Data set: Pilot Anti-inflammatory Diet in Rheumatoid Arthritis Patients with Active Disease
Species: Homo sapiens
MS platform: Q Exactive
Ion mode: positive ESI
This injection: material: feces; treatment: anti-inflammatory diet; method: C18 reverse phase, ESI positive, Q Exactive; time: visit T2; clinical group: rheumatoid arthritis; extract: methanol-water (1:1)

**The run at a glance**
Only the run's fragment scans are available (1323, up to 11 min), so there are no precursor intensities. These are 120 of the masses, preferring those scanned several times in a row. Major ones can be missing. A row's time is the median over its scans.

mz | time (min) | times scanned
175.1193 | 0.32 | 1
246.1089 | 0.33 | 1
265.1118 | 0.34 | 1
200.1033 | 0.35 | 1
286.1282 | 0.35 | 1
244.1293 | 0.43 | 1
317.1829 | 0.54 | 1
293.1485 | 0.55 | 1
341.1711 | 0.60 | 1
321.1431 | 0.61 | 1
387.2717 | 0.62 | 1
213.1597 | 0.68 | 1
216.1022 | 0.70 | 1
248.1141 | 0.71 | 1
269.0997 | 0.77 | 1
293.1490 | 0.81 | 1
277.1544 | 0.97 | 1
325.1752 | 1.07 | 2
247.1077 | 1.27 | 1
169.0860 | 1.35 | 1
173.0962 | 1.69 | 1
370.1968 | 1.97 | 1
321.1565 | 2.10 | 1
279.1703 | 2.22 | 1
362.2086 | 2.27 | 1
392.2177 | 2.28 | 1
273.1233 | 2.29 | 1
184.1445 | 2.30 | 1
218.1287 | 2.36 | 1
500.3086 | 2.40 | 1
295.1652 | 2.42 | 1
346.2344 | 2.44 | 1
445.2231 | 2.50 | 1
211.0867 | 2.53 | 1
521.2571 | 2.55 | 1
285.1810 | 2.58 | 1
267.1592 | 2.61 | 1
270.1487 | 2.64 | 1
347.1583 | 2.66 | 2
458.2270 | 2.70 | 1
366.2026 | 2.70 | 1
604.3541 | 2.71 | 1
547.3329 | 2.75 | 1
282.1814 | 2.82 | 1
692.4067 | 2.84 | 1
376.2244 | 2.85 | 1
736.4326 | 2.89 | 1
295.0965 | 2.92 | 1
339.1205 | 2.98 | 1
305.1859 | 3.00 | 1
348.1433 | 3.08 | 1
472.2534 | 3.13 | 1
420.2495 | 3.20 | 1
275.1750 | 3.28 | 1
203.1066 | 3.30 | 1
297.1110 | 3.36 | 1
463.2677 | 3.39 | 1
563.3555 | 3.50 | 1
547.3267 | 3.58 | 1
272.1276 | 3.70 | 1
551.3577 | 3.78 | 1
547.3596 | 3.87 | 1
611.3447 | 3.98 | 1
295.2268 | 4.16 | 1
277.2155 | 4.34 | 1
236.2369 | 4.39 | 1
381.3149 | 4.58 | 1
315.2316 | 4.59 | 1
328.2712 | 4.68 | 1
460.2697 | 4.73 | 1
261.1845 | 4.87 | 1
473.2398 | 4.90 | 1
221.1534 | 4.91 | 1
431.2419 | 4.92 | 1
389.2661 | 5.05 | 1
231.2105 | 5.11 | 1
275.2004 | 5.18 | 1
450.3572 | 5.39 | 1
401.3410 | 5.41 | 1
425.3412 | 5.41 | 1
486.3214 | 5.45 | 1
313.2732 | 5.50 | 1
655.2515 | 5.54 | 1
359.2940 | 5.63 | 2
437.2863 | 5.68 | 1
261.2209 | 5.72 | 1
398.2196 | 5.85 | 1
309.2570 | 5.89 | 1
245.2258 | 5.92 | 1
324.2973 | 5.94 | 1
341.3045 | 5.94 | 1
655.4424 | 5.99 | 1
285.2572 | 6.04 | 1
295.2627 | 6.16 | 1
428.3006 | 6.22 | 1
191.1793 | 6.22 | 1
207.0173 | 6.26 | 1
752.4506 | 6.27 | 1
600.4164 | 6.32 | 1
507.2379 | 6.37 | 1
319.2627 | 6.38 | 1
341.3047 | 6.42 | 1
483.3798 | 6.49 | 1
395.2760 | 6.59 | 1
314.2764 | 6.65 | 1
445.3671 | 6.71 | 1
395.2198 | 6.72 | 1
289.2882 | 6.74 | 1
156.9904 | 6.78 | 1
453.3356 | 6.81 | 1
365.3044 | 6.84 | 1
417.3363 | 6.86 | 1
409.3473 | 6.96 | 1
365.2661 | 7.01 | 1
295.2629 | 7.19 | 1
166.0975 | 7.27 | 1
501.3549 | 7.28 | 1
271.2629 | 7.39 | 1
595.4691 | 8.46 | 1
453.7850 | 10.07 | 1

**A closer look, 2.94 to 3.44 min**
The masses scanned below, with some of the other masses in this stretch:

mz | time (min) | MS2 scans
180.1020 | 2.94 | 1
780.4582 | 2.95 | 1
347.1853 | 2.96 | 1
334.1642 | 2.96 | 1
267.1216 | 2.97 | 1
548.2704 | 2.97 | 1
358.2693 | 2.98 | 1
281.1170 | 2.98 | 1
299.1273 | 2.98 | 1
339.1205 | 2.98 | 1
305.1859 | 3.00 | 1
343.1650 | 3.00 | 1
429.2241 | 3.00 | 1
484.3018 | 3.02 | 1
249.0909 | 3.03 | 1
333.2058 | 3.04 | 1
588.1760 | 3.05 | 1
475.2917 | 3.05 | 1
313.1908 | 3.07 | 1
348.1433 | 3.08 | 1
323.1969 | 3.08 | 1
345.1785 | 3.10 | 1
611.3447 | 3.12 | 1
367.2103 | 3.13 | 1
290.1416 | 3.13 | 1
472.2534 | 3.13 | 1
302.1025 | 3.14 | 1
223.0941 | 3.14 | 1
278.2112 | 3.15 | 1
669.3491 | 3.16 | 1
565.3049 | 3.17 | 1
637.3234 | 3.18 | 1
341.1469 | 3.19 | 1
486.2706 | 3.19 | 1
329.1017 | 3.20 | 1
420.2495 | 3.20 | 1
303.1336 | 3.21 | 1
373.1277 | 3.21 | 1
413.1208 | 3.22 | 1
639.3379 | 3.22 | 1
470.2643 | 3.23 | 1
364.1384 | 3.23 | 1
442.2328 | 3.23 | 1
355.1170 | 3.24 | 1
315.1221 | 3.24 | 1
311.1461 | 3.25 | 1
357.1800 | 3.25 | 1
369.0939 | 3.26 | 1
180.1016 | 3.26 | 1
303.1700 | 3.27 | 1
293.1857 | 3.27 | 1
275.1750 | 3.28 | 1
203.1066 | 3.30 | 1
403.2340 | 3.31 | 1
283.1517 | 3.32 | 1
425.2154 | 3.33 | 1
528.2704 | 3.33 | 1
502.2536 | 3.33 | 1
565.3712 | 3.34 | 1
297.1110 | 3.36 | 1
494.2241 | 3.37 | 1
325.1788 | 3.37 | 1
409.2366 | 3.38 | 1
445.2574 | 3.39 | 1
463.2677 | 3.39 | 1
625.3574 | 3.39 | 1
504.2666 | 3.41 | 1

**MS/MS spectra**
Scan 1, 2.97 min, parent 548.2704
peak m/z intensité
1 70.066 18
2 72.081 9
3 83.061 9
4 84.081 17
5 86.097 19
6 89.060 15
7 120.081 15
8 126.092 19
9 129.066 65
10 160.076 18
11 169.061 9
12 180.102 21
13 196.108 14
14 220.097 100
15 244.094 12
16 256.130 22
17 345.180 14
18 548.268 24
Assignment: Small ions: 169.061 C7H9N2O3+, 129.066 C5H9N2O2+, 126.092 C7H12NO+, 120.081 C8H10N+, 89.060 C4H9O2+, 86.097 C5H12N+, 84.081 C5H10N+, 83.061 C4H7N2+, 72.081 C4H10N+, 70.066 C4H8N+. Tentative formulas, best first: C26H38N5O8+, score 0.09.

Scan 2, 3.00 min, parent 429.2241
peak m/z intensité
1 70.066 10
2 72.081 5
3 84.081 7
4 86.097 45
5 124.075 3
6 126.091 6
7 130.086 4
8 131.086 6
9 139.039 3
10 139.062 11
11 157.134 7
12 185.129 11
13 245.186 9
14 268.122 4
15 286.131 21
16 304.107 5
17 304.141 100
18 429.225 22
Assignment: Small ions: 157.134 C8H17N2O+, 139.062 C5H7N4O+, 131.086 C10H11+, 126.091 C7H12NO+, 86.097 C5H12N+, 84.081 C5H10N+, 72.081 C4H10N+, 70.066 C4H8N+. Tentative formulas, best first: C21H29N6O4+, score 0.18.

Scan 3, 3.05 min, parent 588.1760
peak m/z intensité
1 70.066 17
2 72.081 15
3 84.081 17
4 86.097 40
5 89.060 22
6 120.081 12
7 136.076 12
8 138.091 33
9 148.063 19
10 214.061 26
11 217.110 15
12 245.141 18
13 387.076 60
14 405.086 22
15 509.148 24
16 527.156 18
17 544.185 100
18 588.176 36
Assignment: Small ions: 138.091 C8H12NO+, 136.076 C8H10NO+, 120.081 C8H10N+, 89.060 C4H9O2+, 86.097 C5H12N+, 84.081 C5H10N+, 72.081 C4H10N+, 70.066 C4H8N+.

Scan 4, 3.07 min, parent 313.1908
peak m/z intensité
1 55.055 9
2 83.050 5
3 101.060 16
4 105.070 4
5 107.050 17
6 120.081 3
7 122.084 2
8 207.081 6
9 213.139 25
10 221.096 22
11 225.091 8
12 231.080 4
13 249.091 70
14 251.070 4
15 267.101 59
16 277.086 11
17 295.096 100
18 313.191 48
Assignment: Small ions: 107.050 C7H7O+, 101.060 C5H9O2+, 83.050 C5H7O+.

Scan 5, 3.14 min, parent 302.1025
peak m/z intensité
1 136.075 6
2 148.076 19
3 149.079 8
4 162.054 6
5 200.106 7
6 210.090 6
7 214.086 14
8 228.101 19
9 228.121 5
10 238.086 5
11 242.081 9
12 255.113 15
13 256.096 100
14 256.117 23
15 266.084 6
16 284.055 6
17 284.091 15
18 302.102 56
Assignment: Best ion formula, uncertain: C16H16NO5+.

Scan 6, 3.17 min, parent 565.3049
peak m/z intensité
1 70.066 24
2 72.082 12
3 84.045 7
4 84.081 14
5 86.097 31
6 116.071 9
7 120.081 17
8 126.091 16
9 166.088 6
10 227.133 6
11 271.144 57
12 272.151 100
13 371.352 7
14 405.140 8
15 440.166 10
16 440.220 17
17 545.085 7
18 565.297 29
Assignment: Best ion formula, uncertain: C31H41N4O6+.
Fragment ions:
70.066 = C4H8N+
72.082 = C4H10N+
84.045 = C4H6NO+
84.081 = C5H10N+
86.097 = C5H12N+
116.071 = C5H10NO2+
120.081 = C8H10N+
126.091 = C7H12NO+
271.144 = C16H19N2O2+
272.151 = C16H20N2O2+•
565.297 = C31H41N4O6+ (precursor)

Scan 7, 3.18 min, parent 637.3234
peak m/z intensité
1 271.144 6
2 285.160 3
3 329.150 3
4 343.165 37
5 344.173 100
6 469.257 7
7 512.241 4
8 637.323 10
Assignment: Best ion formula, uncertain: C34H45N4O8+. This ion alone may not settle the call.
Fragment ions:
271.144 = C16H19N2O2+
343.165 = C19H23N2O4+
344.173 = C19H24N2O4+•
512.241 = C27H34N3O7+
637.323 = C34H45N4O8+ (precursor)

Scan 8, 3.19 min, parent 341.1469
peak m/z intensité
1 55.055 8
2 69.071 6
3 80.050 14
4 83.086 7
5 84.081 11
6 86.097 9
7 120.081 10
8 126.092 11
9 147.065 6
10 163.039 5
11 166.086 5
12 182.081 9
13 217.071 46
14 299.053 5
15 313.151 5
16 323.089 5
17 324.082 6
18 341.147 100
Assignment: Likely formula C17H22N2O4 ([M+Na]+, ion C17H22N2NaO4+). This ion alone may not settle the call.
Fragment ions:
55.055 = C4H7+
69.071 = C5H9+
80.050 = C5H6N+
83.086 = C6H11+
84.081 = C5H10N+
86.097 = C5H12N+
120.081 = C8H10N+
126.092 = C7H12NO+
147.065 = C6H11O4+
163.039 = C9H7O3+
166.086 = C9H12NO2+
182.081 = C9H12NO3+
217.071 = C10H12NNaO3+•
341.147 = C17H22N2NaO4+ (precursor)

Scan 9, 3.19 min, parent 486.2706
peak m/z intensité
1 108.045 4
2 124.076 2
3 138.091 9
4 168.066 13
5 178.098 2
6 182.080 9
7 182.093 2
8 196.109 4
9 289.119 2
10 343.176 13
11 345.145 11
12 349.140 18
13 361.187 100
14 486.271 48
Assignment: Small ions: 138.091 C8H12NO+.

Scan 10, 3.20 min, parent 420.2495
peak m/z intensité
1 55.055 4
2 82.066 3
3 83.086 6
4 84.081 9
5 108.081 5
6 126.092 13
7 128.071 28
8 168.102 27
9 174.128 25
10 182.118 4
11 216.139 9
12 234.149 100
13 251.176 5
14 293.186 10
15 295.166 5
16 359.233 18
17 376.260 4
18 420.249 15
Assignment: Best ion formula, uncertain: C22H34N3O5+.
Fragment ions:
55.055 = C4H7+
83.086 = C6H11+
84.081 = C5H10N+
108.081 = C7H10N+
126.092 = C7H12NO+
128.071 = C6H10NO2+
168.102 = C9H14NO2+
174.128 = C12H16N+
182.118 = C10H16NO2+
216.139 = C14H18NO+
234.149 = C14H20NO2+
251.176 = C14H23N2O2+
293.186 = C16H25N2O3+
295.166 = C15H23N2O4+
359.233 = C21H31N2O3+
376.260 = C21H34N3O3+
420.249 = C22H34N3O5+ (precursor)

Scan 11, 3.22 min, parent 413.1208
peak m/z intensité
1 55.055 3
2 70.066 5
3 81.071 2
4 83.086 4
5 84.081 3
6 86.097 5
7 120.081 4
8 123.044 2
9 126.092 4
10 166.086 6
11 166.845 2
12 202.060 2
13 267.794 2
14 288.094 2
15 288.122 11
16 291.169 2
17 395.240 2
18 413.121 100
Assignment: Small ions: 126.092 C7H12NO+, 123.044 C7H7O2+, 120.081 C8H10N+, 86.097 C5H12N+, 84.081 C5H10N+, 83.086 C6H11+, 81.071 C6H9+, 70.066 C4H8N+, 55.055 C4H7+.

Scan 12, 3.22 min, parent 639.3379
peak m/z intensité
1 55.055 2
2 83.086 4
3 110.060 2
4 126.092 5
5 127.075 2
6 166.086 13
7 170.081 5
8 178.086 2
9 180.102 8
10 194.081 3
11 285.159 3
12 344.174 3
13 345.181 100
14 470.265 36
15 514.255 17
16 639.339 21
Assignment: Likely formula C34H46N4O8 ([M+H]+, ion C34H47N4O8+).
Fragment ions:
83.086 = C6H11+
126.092 = C7H12NO+
166.086 = C9H12NO2+
170.081 = C8H12NO3+
180.102 = C10H14NO2+
345.181 = C19H25N2O4+
470.265 = C26H36N3O5+
514.255 = C27H36N3O7+
639.339 = C34H47N4O8+ (precursor)

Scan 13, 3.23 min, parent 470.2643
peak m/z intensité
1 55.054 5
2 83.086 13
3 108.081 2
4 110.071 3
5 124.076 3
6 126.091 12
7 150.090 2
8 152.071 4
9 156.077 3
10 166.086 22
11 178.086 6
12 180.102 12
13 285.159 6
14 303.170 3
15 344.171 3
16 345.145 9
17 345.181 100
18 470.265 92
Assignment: Best ion formula, uncertain: C26H36N3O5+. May be an in-source fragment.
Fragment ions:
55.054 = C4H7+
83.086 = C6H11+
126.091 = C7H12NO+
166.086 = C9H12NO2+
178.086 = C10H12NO2+
180.102 = C10H14NO2+
285.159 = C17H21N2O2+
345.145 = C18H21N2O5+
345.181 = C19H25N2O4+
470.265 = C26H36N3O5+ (precursor)

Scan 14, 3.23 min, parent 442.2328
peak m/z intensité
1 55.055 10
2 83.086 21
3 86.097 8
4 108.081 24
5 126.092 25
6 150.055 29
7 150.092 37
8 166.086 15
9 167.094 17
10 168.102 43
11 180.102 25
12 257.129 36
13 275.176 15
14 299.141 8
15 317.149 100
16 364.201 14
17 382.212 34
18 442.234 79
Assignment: Best ion formula, uncertain: C24H32N3O5+.
Fragment ions:
55.055 = C4H7+
83.086 = C6H11+
86.097 = C5H12N+
108.081 = C7H10N+
126.092 = C7H12NO+
150.055 = C8H8NO2+
150.092 = C9H12NO+
166.086 = C9H12NO2+
167.094 = C9H13NO2+•
168.102 = C9H14NO2+
180.102 = C10H14NO2+
257.129 = C15H17N2O2+
275.176 = C16H23N2O2+
299.141 = C17H19N2O3+
317.149 = C17H21N2O4+
364.201 = C22H26N3O2+
382.212 = C22H28N3O3+
442.234 = C24H32N3O5+ (precursor)

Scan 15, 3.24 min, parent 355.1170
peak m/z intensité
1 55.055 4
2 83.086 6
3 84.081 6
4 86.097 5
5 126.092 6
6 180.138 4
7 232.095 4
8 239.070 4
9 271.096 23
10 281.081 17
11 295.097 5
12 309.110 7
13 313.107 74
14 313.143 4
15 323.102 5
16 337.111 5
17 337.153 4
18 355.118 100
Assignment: Best ion formula, uncertain: C20H19O6+.
Fragment ions:
55.055 = C4H7+
83.086 = C6H11+
239.070 = C15H11O3+
271.096 = C16H15O4+
281.081 = C17H13O4+
295.097 = C18H15O4+
313.107 = C18H17O5+
355.118 = C20H19O6+ (precursor)

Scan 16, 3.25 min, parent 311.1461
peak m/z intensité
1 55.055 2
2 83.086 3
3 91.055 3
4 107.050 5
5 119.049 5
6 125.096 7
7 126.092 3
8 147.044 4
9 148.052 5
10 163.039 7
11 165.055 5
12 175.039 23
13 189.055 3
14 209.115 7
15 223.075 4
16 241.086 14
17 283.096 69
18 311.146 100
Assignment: Best ion formula, uncertain: C14H24NaO6+. The call may need more than this one scan.

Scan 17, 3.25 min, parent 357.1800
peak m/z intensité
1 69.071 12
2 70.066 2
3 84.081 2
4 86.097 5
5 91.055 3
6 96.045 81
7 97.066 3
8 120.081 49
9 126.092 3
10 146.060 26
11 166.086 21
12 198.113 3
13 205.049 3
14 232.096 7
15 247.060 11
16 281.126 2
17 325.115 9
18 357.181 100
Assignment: Likely formula C20H24N2O4 ([M+H]+, ion C20H25N2O4+).
Fragment ions:
69.071 = C5H9+
86.097 = C5H12N+
96.045 = C5H6NO+
97.066 = C6H9O+
120.081 = C8H10N+
146.060 = C9H8NO+
166.086 = C9H12NO2+
357.181 = C20H25N2O4+ (precursor)

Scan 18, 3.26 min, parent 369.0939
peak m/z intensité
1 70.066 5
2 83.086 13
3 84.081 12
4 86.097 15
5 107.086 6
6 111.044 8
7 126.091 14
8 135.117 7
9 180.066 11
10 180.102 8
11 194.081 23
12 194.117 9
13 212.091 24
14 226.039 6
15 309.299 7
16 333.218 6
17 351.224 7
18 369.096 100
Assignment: Small ions: 135.117 C10H15+, 126.091 C7H12NO+, 107.086 C8H11+, 86.097 C5H12N+, 84.081 C5H10N+, 83.086 C6H11+, 70.066 C4H8N+. Tentative formulas, best first: C15H17N2O9+, score 0.09.

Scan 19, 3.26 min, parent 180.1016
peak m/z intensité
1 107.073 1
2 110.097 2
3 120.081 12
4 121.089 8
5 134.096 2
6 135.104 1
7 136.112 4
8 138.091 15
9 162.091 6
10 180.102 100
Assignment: Ion formula C10H14NO2+; adduct and structure open.
Fragment ions:
110.097 = C7H12N+
120.081 = C8H10N+
121.089 = C8H11N+•
134.096 = C9H12N+
136.112 = C9H14N+
138.091 = C8H12NO+
162.091 = C10H12NO+
180.102 = C10H14NO2+ (precursor)

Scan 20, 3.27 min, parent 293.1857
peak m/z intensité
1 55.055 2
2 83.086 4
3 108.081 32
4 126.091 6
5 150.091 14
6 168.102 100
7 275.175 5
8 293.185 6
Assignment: Ion formula C16H25N2O3+; adduct and structure open.
Fragment ions:
83.086 = C6H11+
108.081 = C7H10N+
126.091 = C7H12NO+
150.091 = C9H12NO+
168.102 = C9H14NO2+
275.175 = C16H23N2O2+
293.185 = C16H25N2O3+ (precursor)

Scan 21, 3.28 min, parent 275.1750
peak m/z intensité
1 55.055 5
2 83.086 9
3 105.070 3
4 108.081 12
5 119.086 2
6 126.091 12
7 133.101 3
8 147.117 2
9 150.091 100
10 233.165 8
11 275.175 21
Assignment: Likely formula C16H22N2O2 ([M+H]+, ion C16H23N2O2+).
Fragment ions:
55.055 = C4H7+
83.086 = C6H11+
108.081 = C7H10N+
126.091 = C7H12NO+
150.091 = C9H12NO+
233.165 = C14H21N2O+
275.175 = C16H23N2O2+ (precursor)

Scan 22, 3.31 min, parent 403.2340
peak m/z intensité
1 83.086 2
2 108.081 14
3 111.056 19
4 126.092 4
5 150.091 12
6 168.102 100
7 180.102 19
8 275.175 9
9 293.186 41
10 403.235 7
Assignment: Best ion formula, uncertain: C21H31N4O4+.
Fragment ions:
108.081 = C7H10N+
111.056 = C5H7N2O+
126.092 = C7H12NO+
150.091 = C9H12NO+
168.102 = C9H14NO2+
180.102 = C10H14NO2+
275.175 = C16H23N2O2+
293.186 = C16H25N2O3+
403.235 = C21H31N4O4+ (precursor)

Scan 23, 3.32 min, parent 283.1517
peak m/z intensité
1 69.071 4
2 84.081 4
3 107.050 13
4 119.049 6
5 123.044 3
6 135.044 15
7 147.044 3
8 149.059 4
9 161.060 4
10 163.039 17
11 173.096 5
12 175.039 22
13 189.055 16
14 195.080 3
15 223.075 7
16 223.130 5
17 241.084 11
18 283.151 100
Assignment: Mass differences fit C2H4O2 to 223.130. Small ions: 84.081 C5H10N+, 69.071 C5H9+.

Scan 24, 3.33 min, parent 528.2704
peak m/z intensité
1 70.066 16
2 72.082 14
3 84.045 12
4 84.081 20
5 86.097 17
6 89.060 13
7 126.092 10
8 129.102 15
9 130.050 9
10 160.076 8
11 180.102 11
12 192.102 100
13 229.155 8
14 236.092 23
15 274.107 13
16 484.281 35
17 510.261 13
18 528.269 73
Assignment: Mass differences fit H2O to 510.261, CO2 to 484.281. Tentative formulas, best first: C28H38N3O7+, score 0.53. Top candidate: [M+H]+ of C28H37N3O7. Assuming C28H38N3O7+: assigned ions: 510.261 C28H36N3O6+, 484.281 C27H38N3O5+, 274.107 C15H16NO4+, 236.092 C12H14NO4+, 229.155 C11H21N2O3+, 192.102 C11H14NO2+, 180.102 C10H14NO2+, 160.076 C10H10NO+, 130.050 C5H8NO3+, 129.102 C6H13N2O+, 126.092 C7H12NO+, 86.097 C5H12N+, 84.081 C5H10N+, 84.045 C4H6NO+, 72.082 C4H10N+, 70.066 C4H8N+.

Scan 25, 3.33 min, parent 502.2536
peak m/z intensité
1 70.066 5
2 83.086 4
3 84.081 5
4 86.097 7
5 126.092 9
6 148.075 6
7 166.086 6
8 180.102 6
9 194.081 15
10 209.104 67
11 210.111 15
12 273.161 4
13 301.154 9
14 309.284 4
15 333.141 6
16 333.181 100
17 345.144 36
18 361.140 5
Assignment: Small ions: 126.092 C7H12NO+, 86.097 C5H12N+, 84.081 C5H10N+, 70.066 C4H8N+. Tentative formulas, best first: C26H36N3O7+, score 0.20.

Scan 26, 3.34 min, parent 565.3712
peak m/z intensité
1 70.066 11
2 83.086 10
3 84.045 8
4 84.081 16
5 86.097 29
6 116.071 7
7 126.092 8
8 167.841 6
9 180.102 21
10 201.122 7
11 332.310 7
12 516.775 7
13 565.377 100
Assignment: Small ions: 126.092 C7H12NO+, 116.071 C5H10NO2+, 86.097 C5H12N+, 84.081 C5H10N+, 84.045 C4H6NO+, 83.086 C6H11+, 70.066 C4H8N+.

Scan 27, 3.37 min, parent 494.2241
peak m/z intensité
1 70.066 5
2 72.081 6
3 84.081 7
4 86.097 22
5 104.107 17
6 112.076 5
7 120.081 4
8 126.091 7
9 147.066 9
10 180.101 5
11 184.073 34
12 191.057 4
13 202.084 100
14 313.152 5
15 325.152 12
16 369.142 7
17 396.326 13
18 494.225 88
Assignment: Small ions: 112.076 C6H10NO+, 104.107 C5H14NO+, 86.097 C5H12N+, 84.081 C5H10N+, 72.081 C4H10N+, 70.066 C4H8N+.

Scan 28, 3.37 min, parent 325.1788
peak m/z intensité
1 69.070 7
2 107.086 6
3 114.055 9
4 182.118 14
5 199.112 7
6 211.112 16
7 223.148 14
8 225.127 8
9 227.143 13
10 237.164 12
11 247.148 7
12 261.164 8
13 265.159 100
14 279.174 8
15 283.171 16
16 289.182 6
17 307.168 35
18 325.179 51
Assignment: Best ion formula, uncertain: C21H25O3+.
Fragment ions:
69.070 = C5H9+
107.086 = C8H11+
199.112 = C14H15O+
211.112 = C15H15O+
223.148 = C17H19+
225.127 = C16H17O+
227.143 = C16H19O+
237.164 = C18H21+
247.148 = C19H19+
261.164 = C20H21+
265.159 = C19H21O+
279.174 = C20H23O+
325.179 = C21H25O3+ (precursor)

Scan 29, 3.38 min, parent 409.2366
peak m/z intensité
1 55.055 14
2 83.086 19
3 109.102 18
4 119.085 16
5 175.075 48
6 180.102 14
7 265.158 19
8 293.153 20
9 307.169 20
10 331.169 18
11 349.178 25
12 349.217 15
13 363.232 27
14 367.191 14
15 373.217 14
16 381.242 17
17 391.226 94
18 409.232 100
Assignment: Mass differences fit H2O to 391.226, CO to 381.242, CH2O2 to 363.232, C2H4O2 to 349.217. Small ions: 119.085 C9H11+, 109.102 C8H13+, 83.086 C6H11+, 55.055 C4H7+. Tentative formulas, best first: C18H37N2O6S+, score 0.11.

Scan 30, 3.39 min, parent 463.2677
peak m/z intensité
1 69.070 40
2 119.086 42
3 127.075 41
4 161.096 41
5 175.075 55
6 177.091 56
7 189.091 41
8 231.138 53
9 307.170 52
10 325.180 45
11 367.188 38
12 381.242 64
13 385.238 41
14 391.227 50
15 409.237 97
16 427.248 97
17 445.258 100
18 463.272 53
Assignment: Best ion formula, uncertain: C26H39O7+.
Fragment ions:
69.070 = C5H9+
119.086 = C9H11+
127.075 = C7H11O2+
161.096 = C11H13O+
175.075 = C11H11O2+
177.091 = C11H13O2+
189.091 = C12H13O2+
231.138 = C15H19O2+
381.242 = C25H33O3+
385.238 = C24H33O4+
391.227 = C26H31O3+
409.237 = C26H33O4+
427.248 = C26H35O5+
445.258 = C26H37O6+
463.272 = C26H39O7+ (precursor)

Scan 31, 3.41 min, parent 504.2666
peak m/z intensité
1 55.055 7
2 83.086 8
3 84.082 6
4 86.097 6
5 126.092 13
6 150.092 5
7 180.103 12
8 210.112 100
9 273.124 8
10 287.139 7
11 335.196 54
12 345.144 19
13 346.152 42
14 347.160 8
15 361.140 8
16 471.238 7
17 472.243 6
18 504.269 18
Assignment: Small ions: 150.092 C9H12NO+, 126.092 C7H12NO+, 86.097 C5H12N+, 84.082 C5H10N+, 83.086 C6H11+.

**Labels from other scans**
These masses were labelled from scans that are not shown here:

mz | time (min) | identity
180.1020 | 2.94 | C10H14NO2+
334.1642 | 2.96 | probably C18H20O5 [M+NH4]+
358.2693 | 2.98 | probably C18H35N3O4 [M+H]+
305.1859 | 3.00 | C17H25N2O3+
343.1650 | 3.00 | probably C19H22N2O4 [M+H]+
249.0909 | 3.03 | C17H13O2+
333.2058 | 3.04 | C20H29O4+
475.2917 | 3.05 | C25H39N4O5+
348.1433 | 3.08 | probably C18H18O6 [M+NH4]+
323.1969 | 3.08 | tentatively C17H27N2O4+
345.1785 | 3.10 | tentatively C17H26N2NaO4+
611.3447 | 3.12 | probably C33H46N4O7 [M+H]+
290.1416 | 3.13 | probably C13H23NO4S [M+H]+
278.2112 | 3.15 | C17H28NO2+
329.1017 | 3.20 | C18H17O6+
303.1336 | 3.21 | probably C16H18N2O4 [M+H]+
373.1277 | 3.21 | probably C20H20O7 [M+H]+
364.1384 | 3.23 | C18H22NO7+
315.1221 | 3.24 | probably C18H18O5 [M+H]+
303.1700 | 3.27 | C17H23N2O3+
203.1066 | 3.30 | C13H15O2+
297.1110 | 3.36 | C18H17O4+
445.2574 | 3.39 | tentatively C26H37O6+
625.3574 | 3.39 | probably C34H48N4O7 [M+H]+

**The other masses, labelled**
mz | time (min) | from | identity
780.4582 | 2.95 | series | probably an ethoxylated polymer, in a series 44.026 Da apart in neutral mass
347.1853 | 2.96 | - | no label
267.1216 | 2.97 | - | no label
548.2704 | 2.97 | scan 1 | no label
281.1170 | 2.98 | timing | probably [M+H-2H2O]+ of the molecule that gives 334.1642 (C18H20O5)
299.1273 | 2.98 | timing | probably [M+H-H2O]+ of the molecule that gives 334.1642 (C18H20O5)
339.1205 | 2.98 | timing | probably [M+Na]+ of the molecule that gives 334.1642 (C18H20O5)
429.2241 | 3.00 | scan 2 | no label
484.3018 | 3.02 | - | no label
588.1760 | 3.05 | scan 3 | no label
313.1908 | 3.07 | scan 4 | no label
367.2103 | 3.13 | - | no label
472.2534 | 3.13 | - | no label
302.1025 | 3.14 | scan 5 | tentatively C16H16NO5+
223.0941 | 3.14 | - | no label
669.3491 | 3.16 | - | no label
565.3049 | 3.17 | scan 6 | tentatively C31H41N4O6+
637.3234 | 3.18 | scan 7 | tentatively C34H45N4O8+
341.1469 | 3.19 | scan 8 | probably C17H22N2O4 [M+Na]+
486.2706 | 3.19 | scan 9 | no label
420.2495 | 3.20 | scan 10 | tentatively C22H34N3O5+
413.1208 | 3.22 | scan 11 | no label
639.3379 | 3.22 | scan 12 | probably C34H46N4O8 [M+H]+
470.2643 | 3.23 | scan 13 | tentatively C26H36N3O5+
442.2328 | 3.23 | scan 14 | tentatively C24H32N3O5+
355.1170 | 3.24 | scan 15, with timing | probably [M+H-H2O]+ of the molecule that gives 373.1277 (C20H20O7)
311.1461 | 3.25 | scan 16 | tentatively C14H24NaO6+
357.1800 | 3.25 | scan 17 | probably C20H24N2O4 [M+H]+
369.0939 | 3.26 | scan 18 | no label
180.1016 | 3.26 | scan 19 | C10H14NO2+
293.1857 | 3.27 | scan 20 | C16H25N2O3+
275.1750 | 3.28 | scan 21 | probably C16H22N2O2 [M+H]+
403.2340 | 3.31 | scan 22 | tentatively C21H31N4O4+
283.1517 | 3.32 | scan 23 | no label
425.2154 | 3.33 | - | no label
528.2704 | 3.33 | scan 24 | no label
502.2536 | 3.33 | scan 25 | no label
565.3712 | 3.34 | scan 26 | no label
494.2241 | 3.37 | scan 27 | no label
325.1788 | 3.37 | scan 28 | tentatively C21H25O3+
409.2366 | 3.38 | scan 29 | no label
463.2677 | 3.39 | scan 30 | tentatively C26H39O7+
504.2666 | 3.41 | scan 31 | no label

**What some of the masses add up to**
- At 2.96 min, 4 masses probably come from one molecule, C18H20O5: 334.1642 [M+NH4]+, 339.1205 [M+Na]+, 299.1273 [M+H-H2O]+ and 281.1170 [M+H-2H2O]+.
- At 3.21 min, 2 masses probably come from one molecule, C20H20O7: 373.1277 [M+H]+ and 355.1170 [M+H-H2O]+.